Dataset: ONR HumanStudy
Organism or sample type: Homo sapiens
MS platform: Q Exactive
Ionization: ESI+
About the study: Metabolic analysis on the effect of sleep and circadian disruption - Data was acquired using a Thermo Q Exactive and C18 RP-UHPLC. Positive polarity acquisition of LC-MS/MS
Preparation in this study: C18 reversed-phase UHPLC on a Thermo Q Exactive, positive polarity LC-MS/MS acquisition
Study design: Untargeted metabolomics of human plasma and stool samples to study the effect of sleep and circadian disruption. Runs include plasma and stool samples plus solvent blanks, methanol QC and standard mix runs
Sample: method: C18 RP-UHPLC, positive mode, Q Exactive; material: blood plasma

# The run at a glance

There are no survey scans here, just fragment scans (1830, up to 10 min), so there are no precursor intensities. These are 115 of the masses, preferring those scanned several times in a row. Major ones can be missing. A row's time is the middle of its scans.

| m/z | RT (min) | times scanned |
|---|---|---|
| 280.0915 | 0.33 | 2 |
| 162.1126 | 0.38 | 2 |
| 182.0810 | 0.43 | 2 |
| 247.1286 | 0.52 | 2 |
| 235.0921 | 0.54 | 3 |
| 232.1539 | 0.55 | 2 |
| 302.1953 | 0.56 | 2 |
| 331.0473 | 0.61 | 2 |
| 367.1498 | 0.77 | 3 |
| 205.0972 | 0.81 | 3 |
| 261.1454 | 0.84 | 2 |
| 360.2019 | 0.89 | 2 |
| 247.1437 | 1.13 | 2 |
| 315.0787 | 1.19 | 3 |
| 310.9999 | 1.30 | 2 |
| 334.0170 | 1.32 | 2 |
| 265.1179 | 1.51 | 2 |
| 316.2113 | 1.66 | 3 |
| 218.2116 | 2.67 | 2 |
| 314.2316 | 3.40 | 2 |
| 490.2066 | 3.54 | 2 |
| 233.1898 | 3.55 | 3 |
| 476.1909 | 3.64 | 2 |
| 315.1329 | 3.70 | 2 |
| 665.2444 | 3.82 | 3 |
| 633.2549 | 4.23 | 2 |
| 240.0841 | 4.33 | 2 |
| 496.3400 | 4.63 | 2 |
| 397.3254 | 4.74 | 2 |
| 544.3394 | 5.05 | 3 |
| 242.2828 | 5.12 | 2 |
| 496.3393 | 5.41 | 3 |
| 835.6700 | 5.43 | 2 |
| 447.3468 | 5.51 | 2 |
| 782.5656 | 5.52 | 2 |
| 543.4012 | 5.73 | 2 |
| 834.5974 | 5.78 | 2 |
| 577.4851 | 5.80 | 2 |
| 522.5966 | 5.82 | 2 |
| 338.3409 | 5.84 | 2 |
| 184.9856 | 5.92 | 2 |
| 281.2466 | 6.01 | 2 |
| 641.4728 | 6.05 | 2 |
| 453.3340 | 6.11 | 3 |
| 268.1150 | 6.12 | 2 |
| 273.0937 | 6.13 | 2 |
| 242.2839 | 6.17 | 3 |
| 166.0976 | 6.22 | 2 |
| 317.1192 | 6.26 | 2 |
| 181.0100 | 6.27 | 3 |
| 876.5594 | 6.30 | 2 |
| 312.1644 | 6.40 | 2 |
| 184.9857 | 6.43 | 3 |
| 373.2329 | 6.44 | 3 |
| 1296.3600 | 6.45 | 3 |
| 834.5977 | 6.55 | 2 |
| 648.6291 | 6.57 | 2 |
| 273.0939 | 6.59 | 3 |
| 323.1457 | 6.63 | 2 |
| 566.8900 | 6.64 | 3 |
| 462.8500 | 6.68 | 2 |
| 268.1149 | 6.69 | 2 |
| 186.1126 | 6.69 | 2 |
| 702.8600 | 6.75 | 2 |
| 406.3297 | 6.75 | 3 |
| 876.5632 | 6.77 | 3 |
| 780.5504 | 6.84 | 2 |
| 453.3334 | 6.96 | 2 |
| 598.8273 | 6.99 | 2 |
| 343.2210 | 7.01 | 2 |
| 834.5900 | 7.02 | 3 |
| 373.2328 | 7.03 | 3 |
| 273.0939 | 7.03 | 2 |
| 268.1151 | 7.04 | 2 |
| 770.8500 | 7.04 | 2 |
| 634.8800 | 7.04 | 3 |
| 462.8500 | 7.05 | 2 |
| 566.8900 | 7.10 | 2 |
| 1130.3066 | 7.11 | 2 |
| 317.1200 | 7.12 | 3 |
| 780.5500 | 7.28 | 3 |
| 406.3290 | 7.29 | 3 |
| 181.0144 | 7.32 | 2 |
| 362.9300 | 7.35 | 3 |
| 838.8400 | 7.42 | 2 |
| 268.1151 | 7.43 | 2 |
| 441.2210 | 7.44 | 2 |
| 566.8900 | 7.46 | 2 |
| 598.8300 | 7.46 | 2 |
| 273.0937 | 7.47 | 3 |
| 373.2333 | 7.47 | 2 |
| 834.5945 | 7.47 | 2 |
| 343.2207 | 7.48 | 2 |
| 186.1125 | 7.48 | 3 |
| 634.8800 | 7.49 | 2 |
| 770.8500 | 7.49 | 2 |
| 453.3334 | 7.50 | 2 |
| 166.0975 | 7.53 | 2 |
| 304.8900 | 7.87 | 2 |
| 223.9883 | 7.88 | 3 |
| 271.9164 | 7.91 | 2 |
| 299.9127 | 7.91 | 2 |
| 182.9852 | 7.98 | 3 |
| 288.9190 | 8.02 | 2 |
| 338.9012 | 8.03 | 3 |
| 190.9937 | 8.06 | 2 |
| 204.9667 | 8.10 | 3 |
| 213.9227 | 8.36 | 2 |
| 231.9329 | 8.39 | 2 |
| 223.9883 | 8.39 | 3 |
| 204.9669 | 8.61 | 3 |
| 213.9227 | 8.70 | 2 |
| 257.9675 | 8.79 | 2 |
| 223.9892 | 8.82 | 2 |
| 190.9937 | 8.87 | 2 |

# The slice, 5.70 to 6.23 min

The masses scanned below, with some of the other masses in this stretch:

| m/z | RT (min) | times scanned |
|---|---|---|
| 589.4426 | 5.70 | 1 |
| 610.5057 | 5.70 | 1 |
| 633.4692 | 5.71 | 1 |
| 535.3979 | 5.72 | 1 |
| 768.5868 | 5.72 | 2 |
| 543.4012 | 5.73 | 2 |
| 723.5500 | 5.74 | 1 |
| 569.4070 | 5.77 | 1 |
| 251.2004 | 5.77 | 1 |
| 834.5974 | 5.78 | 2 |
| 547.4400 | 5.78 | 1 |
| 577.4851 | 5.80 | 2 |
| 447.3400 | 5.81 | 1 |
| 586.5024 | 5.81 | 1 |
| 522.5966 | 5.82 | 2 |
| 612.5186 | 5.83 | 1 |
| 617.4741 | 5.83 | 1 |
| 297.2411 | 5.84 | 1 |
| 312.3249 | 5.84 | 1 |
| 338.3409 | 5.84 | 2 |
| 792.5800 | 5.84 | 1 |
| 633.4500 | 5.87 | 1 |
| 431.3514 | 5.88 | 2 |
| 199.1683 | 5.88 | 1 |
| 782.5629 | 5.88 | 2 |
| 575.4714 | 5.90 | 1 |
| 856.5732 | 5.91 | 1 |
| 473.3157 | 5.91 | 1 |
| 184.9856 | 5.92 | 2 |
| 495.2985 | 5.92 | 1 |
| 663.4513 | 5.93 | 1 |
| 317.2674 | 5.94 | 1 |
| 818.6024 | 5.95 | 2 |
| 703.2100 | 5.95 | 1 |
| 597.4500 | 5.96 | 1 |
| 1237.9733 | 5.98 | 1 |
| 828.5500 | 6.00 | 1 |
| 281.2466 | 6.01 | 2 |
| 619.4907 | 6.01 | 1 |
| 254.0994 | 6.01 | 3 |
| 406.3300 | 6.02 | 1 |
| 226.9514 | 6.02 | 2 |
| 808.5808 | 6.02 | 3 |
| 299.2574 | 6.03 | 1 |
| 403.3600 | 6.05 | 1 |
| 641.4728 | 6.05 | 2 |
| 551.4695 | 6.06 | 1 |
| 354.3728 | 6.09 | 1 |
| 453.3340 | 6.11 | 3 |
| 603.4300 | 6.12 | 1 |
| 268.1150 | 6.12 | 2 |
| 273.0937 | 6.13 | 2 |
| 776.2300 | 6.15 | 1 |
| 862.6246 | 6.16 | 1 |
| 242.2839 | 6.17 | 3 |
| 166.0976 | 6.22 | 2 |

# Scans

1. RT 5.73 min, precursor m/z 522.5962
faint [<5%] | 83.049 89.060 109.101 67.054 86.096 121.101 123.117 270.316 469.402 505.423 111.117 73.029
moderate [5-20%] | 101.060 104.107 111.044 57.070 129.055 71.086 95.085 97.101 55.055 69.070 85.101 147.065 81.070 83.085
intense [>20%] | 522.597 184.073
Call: Low-mass fragments fit 123.117 C9H15+, 121.101 C9H13+, 111.117 C8H15+, 109.101 C8H13+, 104.107 C5H14NO+, 97.101 C7H13+, 95.085 C7H11+, 89.060 C4H9O2+, 86.096 C5H12N+, 85.101 C6H13+, 83.085 C6H11+, 81.070 C6H9+, 73.029 C3H5O2+, 71.086 C5H11+, 69.070 C5H9+, 67.054 C5H7+, 57.070 C4H9+, 55.055 C4H7+.

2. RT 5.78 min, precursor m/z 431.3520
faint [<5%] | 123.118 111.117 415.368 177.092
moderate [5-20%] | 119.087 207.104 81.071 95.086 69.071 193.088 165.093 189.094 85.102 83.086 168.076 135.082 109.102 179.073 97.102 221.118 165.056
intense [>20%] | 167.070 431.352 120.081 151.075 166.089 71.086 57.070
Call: Low-mass fragments fit 120.081 C8H10N+, 97.102 C7H13+, 95.086 C7H11+, 85.102 C6H13+, 83.086 C6H11+, 81.071 C6H9+, 71.086 C5H11+, 69.071 C5H9+, 57.070 C4H9+.

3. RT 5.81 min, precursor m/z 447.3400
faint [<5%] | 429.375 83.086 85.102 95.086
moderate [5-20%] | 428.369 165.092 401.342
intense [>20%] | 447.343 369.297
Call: Low-mass fragments fit 95.086 C7H11+, 85.102 C6H13+, 83.086 C6H11+.

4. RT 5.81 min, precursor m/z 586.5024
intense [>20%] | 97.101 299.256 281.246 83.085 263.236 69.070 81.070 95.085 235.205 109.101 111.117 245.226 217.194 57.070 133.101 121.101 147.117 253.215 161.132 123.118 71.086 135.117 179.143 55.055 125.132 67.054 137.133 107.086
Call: Tentative composition C34H68NO6+.
Peak assignments:
  55.055 C4H7+
  57.070 C4H9+
  67.054 C5H7+
  69.070 C5H9+
  71.086 C5H11+
  81.070 C6H9+
  83.085 C6H11+
  95.085 C7H11+
  97.101 C7H13+
  107.086 C8H11+
  109.101 C8H13+
  111.117 C8H15+
  121.101 C9H13+
  125.132 C9H17+
  133.101 C10H13+
  135.117 C10H15+
  137.133 C10H17+
  147.117 C11H15+
  161.132 C12H17+
  179.143 C12H19O+
  217.194 C16H25+
  235.205 C16H27O+
  245.226 C18H29+
  253.215 C16H29O2+
  263.236 C18H31O+
  281.246 C18H33O2+
  299.256 C18H35O3+

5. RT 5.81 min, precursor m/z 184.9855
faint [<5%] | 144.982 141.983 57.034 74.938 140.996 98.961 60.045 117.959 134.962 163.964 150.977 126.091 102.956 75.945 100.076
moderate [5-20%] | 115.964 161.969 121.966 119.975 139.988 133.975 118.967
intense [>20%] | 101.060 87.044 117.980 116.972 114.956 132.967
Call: Likely inorganic or metal-containing ion.

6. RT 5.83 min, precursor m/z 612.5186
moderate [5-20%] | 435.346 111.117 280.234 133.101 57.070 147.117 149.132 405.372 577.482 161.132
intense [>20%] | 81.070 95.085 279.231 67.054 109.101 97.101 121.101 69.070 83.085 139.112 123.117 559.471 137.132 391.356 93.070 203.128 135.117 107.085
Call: Likely the lipid FA 36:3;O4 (C36H66O6, [M+NH4]+).
Peak assignments:
  57.070 C4H9+
  67.054 C5H7+
  69.070 C5H9+
  81.070 C6H9+
  83.085 C6H11+
  93.070 C7H9+
  95.085 C7H11+
  97.101 C7H13+
  107.085 C8H11+
  109.101 C8H13+
  111.117 C8H15+
  121.101 C9H13+
  123.117 C9H15+
  133.101 C10H13+
  135.117 C10H15+
  137.132 C10H17+
  139.112 C9H15O+
  147.117 C11H15+
  149.132 C11H17+
  161.132 C12H17+
  203.128 C10H19O4+
  279.231 C18H31O2+
  391.356 C26H47O2+
  405.372 C27H49O2+
  559.471 C36H63O4+
  577.482 C36H65O5+

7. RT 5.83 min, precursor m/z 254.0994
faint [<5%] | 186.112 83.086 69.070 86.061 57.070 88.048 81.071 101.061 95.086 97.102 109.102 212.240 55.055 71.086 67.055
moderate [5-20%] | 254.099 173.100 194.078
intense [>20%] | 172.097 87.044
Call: Tentatively 2-[acetyl(2-acetyloxyethyl)amino]ethyl acetate, CC(=O)OCCN(CCOC(C)=O)C(C)=O (C10H17NO5, [M+Na]+). Class: Carboxylic acids and derivatives.
Peak assignments:
  87.044 C4H7O2+
  172.097 C8H14NO3+
  194.078 C8H13NNaO3+
  254.099 C10H17NNaO5+ (precursor)
Chance of each structure for C10H17NO5 [M+Na]+:
  2-[acetyl(2-acetyloxyethyl)amino]ethyl acetate, CC(=O)OCCN(CCOC(C)=O)C(C)=O: 64%
  something else: 36%

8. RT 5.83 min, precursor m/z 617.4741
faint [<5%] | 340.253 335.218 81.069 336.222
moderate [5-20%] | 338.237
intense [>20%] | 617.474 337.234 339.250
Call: Elutes with scan 6, and together they fit one molecule, C36H66O6, as [M+NH4]+ there and [M+Na]+ here. So this ion is probably C36H66NaO6+.
Peak assignments:
  337.234 C18H34NaO4+
  339.250 C18H36NaO4+
  617.474 C36H66NaO6+ (precursor)

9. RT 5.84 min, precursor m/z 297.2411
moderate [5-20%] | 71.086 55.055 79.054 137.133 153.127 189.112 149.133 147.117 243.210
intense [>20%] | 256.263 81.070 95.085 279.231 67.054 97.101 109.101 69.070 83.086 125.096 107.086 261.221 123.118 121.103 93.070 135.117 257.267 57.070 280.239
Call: Ion formula C18H33O3+; adduct and structure open.
Peak assignments:
  55.055 C4H7+
  57.070 C4H9+
  67.054 C5H7+
  69.070 C5H9+
  71.086 C5H11+
  79.054 C6H7+
  81.070 C6H9+
  83.086 C6H11+
  93.070 C7H9+
  95.085 C7H11+
  97.101 C7H13+
  107.086 C8H11+
  109.101 C8H13+
  125.096 C8H13O+
  135.117 C10H15+
  137.133 C10H17+
  147.117 C11H15+
  149.133 C11H17+
  153.127 C10H17O+
  243.210 C18H27+
  261.221 C18H29O+
  279.231 C18H31O2+

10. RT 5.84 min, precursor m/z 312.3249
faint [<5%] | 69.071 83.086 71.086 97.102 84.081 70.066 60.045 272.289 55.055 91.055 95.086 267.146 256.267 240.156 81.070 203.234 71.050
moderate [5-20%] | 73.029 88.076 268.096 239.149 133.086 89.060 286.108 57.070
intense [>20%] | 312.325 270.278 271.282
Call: Tentative composition C20H42NO+.

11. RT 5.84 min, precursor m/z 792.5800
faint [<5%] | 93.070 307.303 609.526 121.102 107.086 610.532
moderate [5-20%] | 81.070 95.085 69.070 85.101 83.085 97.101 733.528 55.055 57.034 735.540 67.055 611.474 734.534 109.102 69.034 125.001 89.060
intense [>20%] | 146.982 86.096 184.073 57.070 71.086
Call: Tentative composition C42H83NO10P+. Class: Glycerophospholipids. A better scan would help confirm this.
Peak assignments:
  55.055 C4H7+
  57.034 C3H5O+
  57.070 C4H9+
  67.055 C5H7+
  69.034 C4H5O+
  69.070 C5H9+
  71.086 C5H11+
  81.070 C6H9+
  83.085 C6H11+
  85.101 C6H13+
  86.096 C5H12N+
  93.070 C7H9+
  95.085 C7H11+
  97.101 C7H13+
  109.102 C8H13+
  184.073 C5H15NO4P+
  734.534 C39H77NO9P+

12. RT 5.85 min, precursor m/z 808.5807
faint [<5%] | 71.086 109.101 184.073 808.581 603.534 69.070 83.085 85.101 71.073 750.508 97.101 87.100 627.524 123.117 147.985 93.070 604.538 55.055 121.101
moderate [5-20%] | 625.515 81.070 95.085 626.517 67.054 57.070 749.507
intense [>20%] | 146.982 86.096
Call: Likely formula C44H84NO8P ([M+Na]+, ion C44H84NNaO8P+). Class: Glycerophospholipids.
Peak assignments:
  57.070 C4H9+
  67.054 C5H7+
  71.086 C5H11+
  81.070 C6H9+
  86.096 C5H12N+
  95.085 C7H11+
  109.101 C8H13+
  146.982 C2H5NaO4P+
  749.507 C41H75NaO8P+
  808.581 C44H84NNaO8P+ (precursor)

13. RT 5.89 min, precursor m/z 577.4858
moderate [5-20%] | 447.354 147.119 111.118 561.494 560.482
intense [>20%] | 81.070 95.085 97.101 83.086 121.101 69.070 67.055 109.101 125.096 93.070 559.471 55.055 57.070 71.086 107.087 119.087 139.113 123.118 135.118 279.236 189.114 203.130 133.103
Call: Appears at about the same time as scan 6, and together they fit one molecule, C36H66O6, as [M+NH4]+ there and [M+H-H2O]+ here. The ion is then C36H65O5+.
Peak assignments:
  55.055 C4H7+
  57.070 C4H9+
  67.055 C5H7+
  69.070 C5H9+
  71.086 C5H11+
  81.070 C6H9+
  83.086 C6H11+
  93.070 C7H9+
  95.085 C7H11+
  97.101 C7H13+
  107.087 C8H11+
  109.101 C8H13+
  111.118 C8H15+
  121.101 C9H13+
  125.096 C8H13O+
  559.471 C36H63O4+
  560.482 C36H64O4+•

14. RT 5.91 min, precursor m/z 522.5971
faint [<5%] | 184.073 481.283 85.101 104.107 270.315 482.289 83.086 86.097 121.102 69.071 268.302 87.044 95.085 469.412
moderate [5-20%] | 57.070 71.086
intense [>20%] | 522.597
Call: Low-mass fragments fit 121.102 C9H13+, 104.107 C5H14NO+, 95.085 C7H11+, 87.044 C4H7O2+, 86.097 C5H12N+, 85.101 C6H13+, 83.086 C6H11+, 71.086 C5H11+, 69.071 C5H9+, 57.070 C4H9+.

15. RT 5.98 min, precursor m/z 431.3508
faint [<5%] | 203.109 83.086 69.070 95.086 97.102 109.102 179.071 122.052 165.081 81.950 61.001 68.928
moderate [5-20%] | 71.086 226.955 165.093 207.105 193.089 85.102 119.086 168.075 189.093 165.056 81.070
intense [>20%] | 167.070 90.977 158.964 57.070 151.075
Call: Tentative composition C28H47O3+.
Peak assignments:
  57.070 C4H9+
  69.070 C5H9+
  71.086 C5H11+
  81.070 C6H9+
  83.086 C6H11+
  85.102 C6H13+
  95.086 C7H11+
  119.086 C9H11+
  151.075 C9H11O2+
  167.070 C9H11O3+
Chance of each structure for C28H46O3 [M+H]+:
  CC(=CCC1=C(O)C(C)=C(C)C(=O)C1=O)CCCC(C)CCCC(C)CCCC(C)C: 28%
  CC1=C(C)C2=C(CCC(C)(CCCC(C)CCCC(C)CCCC(C)C)O2)C(=O)C1=O: 16%
  COC1=C(CC=C(C)CCCC(C)CCCC(C)CCCC(C)C)C(=O)C(C)=CC1=O: 4%
  something else: 52%

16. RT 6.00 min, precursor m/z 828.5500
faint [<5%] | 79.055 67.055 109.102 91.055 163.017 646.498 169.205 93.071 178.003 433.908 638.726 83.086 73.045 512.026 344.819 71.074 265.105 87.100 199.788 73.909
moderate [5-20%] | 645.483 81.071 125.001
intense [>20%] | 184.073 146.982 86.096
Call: Tentative composition C46H80NNaO8P+. Class: Glycerophospholipids.
Peak assignments:
  81.071 C6H9+
  86.096 C5H12N+
  146.982 C2H5NaO4P+

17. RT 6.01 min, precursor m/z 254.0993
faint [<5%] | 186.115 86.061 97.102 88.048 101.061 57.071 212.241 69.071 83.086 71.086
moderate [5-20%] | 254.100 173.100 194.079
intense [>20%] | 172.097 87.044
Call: Tentatively 2-[acetyl(2-acetyloxyethyl)amino]ethyl acetate, CC(=O)OCCN(CCOC(C)=O)C(C)=O (C10H17NO5, [M+Na]+). Class: Carboxylic acids and derivatives.
Peak assignments:
  87.044 C4H7O2+
  172.097 C8H14NO3+
  194.079 C8H13NNaO3+
  254.100 C10H17NNaO5+ (precursor)
Chance of each structure for C10H17NO5 [M+Na]+:
  2-[acetyl(2-acetyloxyethyl)amino]ethyl acetate, CC(=O)OCCN(CCOC(C)=O)C(C)=O: 65%
  something else: 35%

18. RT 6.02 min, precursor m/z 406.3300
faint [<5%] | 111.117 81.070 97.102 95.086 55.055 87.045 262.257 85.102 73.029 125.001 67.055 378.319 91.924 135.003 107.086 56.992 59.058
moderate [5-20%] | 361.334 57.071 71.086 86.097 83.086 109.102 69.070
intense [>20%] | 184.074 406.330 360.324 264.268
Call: Mass differences fit CH2O2 to 360.324. Low-mass fragments fit 109.102 C8H13+, 86.097 C5H12N+, 83.086 C6H11+, 71.086 C5H11+, 69.070 C5H9+, 57.071 C4H9+.

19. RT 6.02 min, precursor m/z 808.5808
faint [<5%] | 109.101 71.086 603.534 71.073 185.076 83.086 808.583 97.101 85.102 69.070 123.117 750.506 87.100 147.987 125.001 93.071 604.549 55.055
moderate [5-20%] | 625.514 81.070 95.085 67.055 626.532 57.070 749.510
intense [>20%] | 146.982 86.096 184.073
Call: Likely formula C44H84NO8P ([M+Na]+, ion C44H84NNaO8P+). Class: Glycerophospholipids.
Peak assignments:
  57.070 C4H9+
  67.055 C5H7+
  71.086 C5H11+
  81.070 C6H9+
  86.096 C5H12N+
  95.085 C7H11+
  109.101 C8H13+
  146.982 C2H5NaO4P+
  749.510 C41H75NaO8P+
  808.583 C44H84NNaO8P+ (precursor)

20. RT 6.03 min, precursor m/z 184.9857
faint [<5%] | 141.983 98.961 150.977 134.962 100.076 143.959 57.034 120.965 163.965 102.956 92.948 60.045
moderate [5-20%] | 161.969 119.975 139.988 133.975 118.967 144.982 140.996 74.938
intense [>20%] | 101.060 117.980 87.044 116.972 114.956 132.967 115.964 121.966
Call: Likely inorganic or metal-containing ion.

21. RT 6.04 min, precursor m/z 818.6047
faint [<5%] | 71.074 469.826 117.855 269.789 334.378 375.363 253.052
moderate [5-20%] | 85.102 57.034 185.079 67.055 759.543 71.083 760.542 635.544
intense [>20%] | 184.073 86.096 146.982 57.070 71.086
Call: Low-mass fragments fit 86.096 C5H12N+, 85.102 C6H13+, 71.086 C5H11+, 67.055 C5H7+, 57.070 C4H9+, 57.034 C3H5O+.

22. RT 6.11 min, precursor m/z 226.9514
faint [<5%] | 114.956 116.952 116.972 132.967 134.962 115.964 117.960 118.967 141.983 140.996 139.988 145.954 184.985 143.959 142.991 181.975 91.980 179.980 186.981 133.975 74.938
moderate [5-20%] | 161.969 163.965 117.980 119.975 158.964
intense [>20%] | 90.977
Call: Likely salt cluster ion.

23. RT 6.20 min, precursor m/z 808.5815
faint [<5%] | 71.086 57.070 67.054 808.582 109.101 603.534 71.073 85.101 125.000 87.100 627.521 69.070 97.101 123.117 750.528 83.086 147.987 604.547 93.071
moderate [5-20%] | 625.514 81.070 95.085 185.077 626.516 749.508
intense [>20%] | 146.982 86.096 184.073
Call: Likely formula C44H84NO8P ([M+Na]+, ion C44H84NNaO8P+). Class: Glycerophospholipids.
Peak assignments:
  57.070 C4H9+
  67.054 C5H7+
  71.086 C5H11+
  81.070 C6H9+
  86.096 C5H12N+
  95.085 C7H11+
  146.982 C2H5NaO4P+
  749.508 C41H75NaO8P+
  808.582 C44H84NNaO8P+ (precursor)

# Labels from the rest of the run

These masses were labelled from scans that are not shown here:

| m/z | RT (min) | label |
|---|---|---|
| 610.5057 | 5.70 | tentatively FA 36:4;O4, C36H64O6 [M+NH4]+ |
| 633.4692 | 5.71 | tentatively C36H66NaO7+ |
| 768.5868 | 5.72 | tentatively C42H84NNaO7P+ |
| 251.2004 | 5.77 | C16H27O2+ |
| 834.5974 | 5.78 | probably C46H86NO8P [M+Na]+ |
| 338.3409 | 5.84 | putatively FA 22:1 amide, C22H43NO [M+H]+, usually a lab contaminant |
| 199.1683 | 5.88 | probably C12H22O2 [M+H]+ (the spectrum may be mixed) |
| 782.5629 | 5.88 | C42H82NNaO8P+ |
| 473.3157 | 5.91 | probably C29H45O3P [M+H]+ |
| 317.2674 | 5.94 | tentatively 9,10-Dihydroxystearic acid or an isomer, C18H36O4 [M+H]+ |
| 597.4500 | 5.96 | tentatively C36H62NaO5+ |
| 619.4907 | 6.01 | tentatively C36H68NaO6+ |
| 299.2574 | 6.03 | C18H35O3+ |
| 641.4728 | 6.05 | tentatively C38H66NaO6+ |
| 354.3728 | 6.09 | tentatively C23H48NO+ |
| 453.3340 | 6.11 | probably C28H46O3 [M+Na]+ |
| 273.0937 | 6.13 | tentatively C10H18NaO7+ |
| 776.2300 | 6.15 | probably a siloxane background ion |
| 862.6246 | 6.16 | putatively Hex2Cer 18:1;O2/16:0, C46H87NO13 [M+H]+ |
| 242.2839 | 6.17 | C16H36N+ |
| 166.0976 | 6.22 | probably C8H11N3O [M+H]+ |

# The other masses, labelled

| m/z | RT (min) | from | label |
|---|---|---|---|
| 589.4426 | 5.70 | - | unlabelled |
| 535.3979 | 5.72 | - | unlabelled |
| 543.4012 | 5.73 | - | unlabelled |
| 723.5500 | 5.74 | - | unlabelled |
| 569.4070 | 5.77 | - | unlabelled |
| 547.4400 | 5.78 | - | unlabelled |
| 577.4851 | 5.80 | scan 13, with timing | probably [M+H-H2O]+ of the molecule that gives 612.5186 (likely FA 36:3;O4) |
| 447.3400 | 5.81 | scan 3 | unlabelled |
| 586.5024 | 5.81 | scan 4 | tentatively C34H68NO6+ |
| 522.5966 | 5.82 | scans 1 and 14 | unlabelled |
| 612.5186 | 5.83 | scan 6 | likely FA 36:3;O4, C36H66O6 [M+NH4]+ |
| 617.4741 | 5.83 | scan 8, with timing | probably [M+Na]+ of the molecule that gives 612.5186 (likely FA 36:3;O4) |
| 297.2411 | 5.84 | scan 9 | C18H33O3+ |
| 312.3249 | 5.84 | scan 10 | tentatively C20H42NO+ |
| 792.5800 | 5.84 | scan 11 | tentatively C42H83NO10P+ |
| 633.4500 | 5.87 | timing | probably [M+K]+ of the molecule that gives 612.5186 (likely FA 36:3;O4) |
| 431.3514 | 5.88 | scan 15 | tentatively C28H47O3+ |
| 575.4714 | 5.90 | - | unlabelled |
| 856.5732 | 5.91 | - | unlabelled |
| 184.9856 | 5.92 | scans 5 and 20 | probably an inorganic or metal-containing ion |
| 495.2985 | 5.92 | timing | probably [M+Na]+ of the molecule that gives 473.3157 (C29H45O3P) |
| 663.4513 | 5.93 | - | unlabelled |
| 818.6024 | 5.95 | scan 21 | unlabelled |
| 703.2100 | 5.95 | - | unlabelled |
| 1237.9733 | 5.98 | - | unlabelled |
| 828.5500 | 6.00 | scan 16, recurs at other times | tentatively C46H80NNaO8P+ (perhaps background, or a peak's tail) |
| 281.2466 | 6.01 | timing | probably [M+H-2H2O]+ of the molecule that gives 317.2674 (tentatively 9,10-Dihydroxystearic acid or an isomer) |
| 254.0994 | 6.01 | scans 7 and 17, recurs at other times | tentatively 2-[acetyl(2-acetyloxyethyl)amino]ethyl acetate, C10H17NO5 [M+Na]+, usually a lab contaminant (perhaps background, or a peak's tail) |
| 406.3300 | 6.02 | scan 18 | unlabelled |
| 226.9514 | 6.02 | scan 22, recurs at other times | probably a salt cluster ion (perhaps background, or a peak's tail) |
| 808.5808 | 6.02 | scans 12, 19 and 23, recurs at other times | probably C44H84NO8P [M+Na]+ (perhaps background, or a peak's tail) |
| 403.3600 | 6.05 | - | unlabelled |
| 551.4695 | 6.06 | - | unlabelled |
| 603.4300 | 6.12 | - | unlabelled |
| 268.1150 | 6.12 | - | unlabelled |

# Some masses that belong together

- At 5.83 min, 4 masses probably come from one molecule, likely FA 36:3;O4 (C36H66O6): 612.5186 [M+NH4]+, 617.4741 [M+Na]+, 633.4500 [M+K]+ and 577.4851 [M+H-H2O]+.
- At 5.91 min, 2 masses probably come from one molecule, C29H45O3P: 473.3157 [M+H]+ and 495.2985 [M+Na]+.
- At 5.94 min, 2 masses probably come from one molecule, tentatively 9,10-Dihydroxystearic acid or an isomer (C18H36O4): 317.2674 [M+H]+ and 281.2466 [M+H-2H2O]+.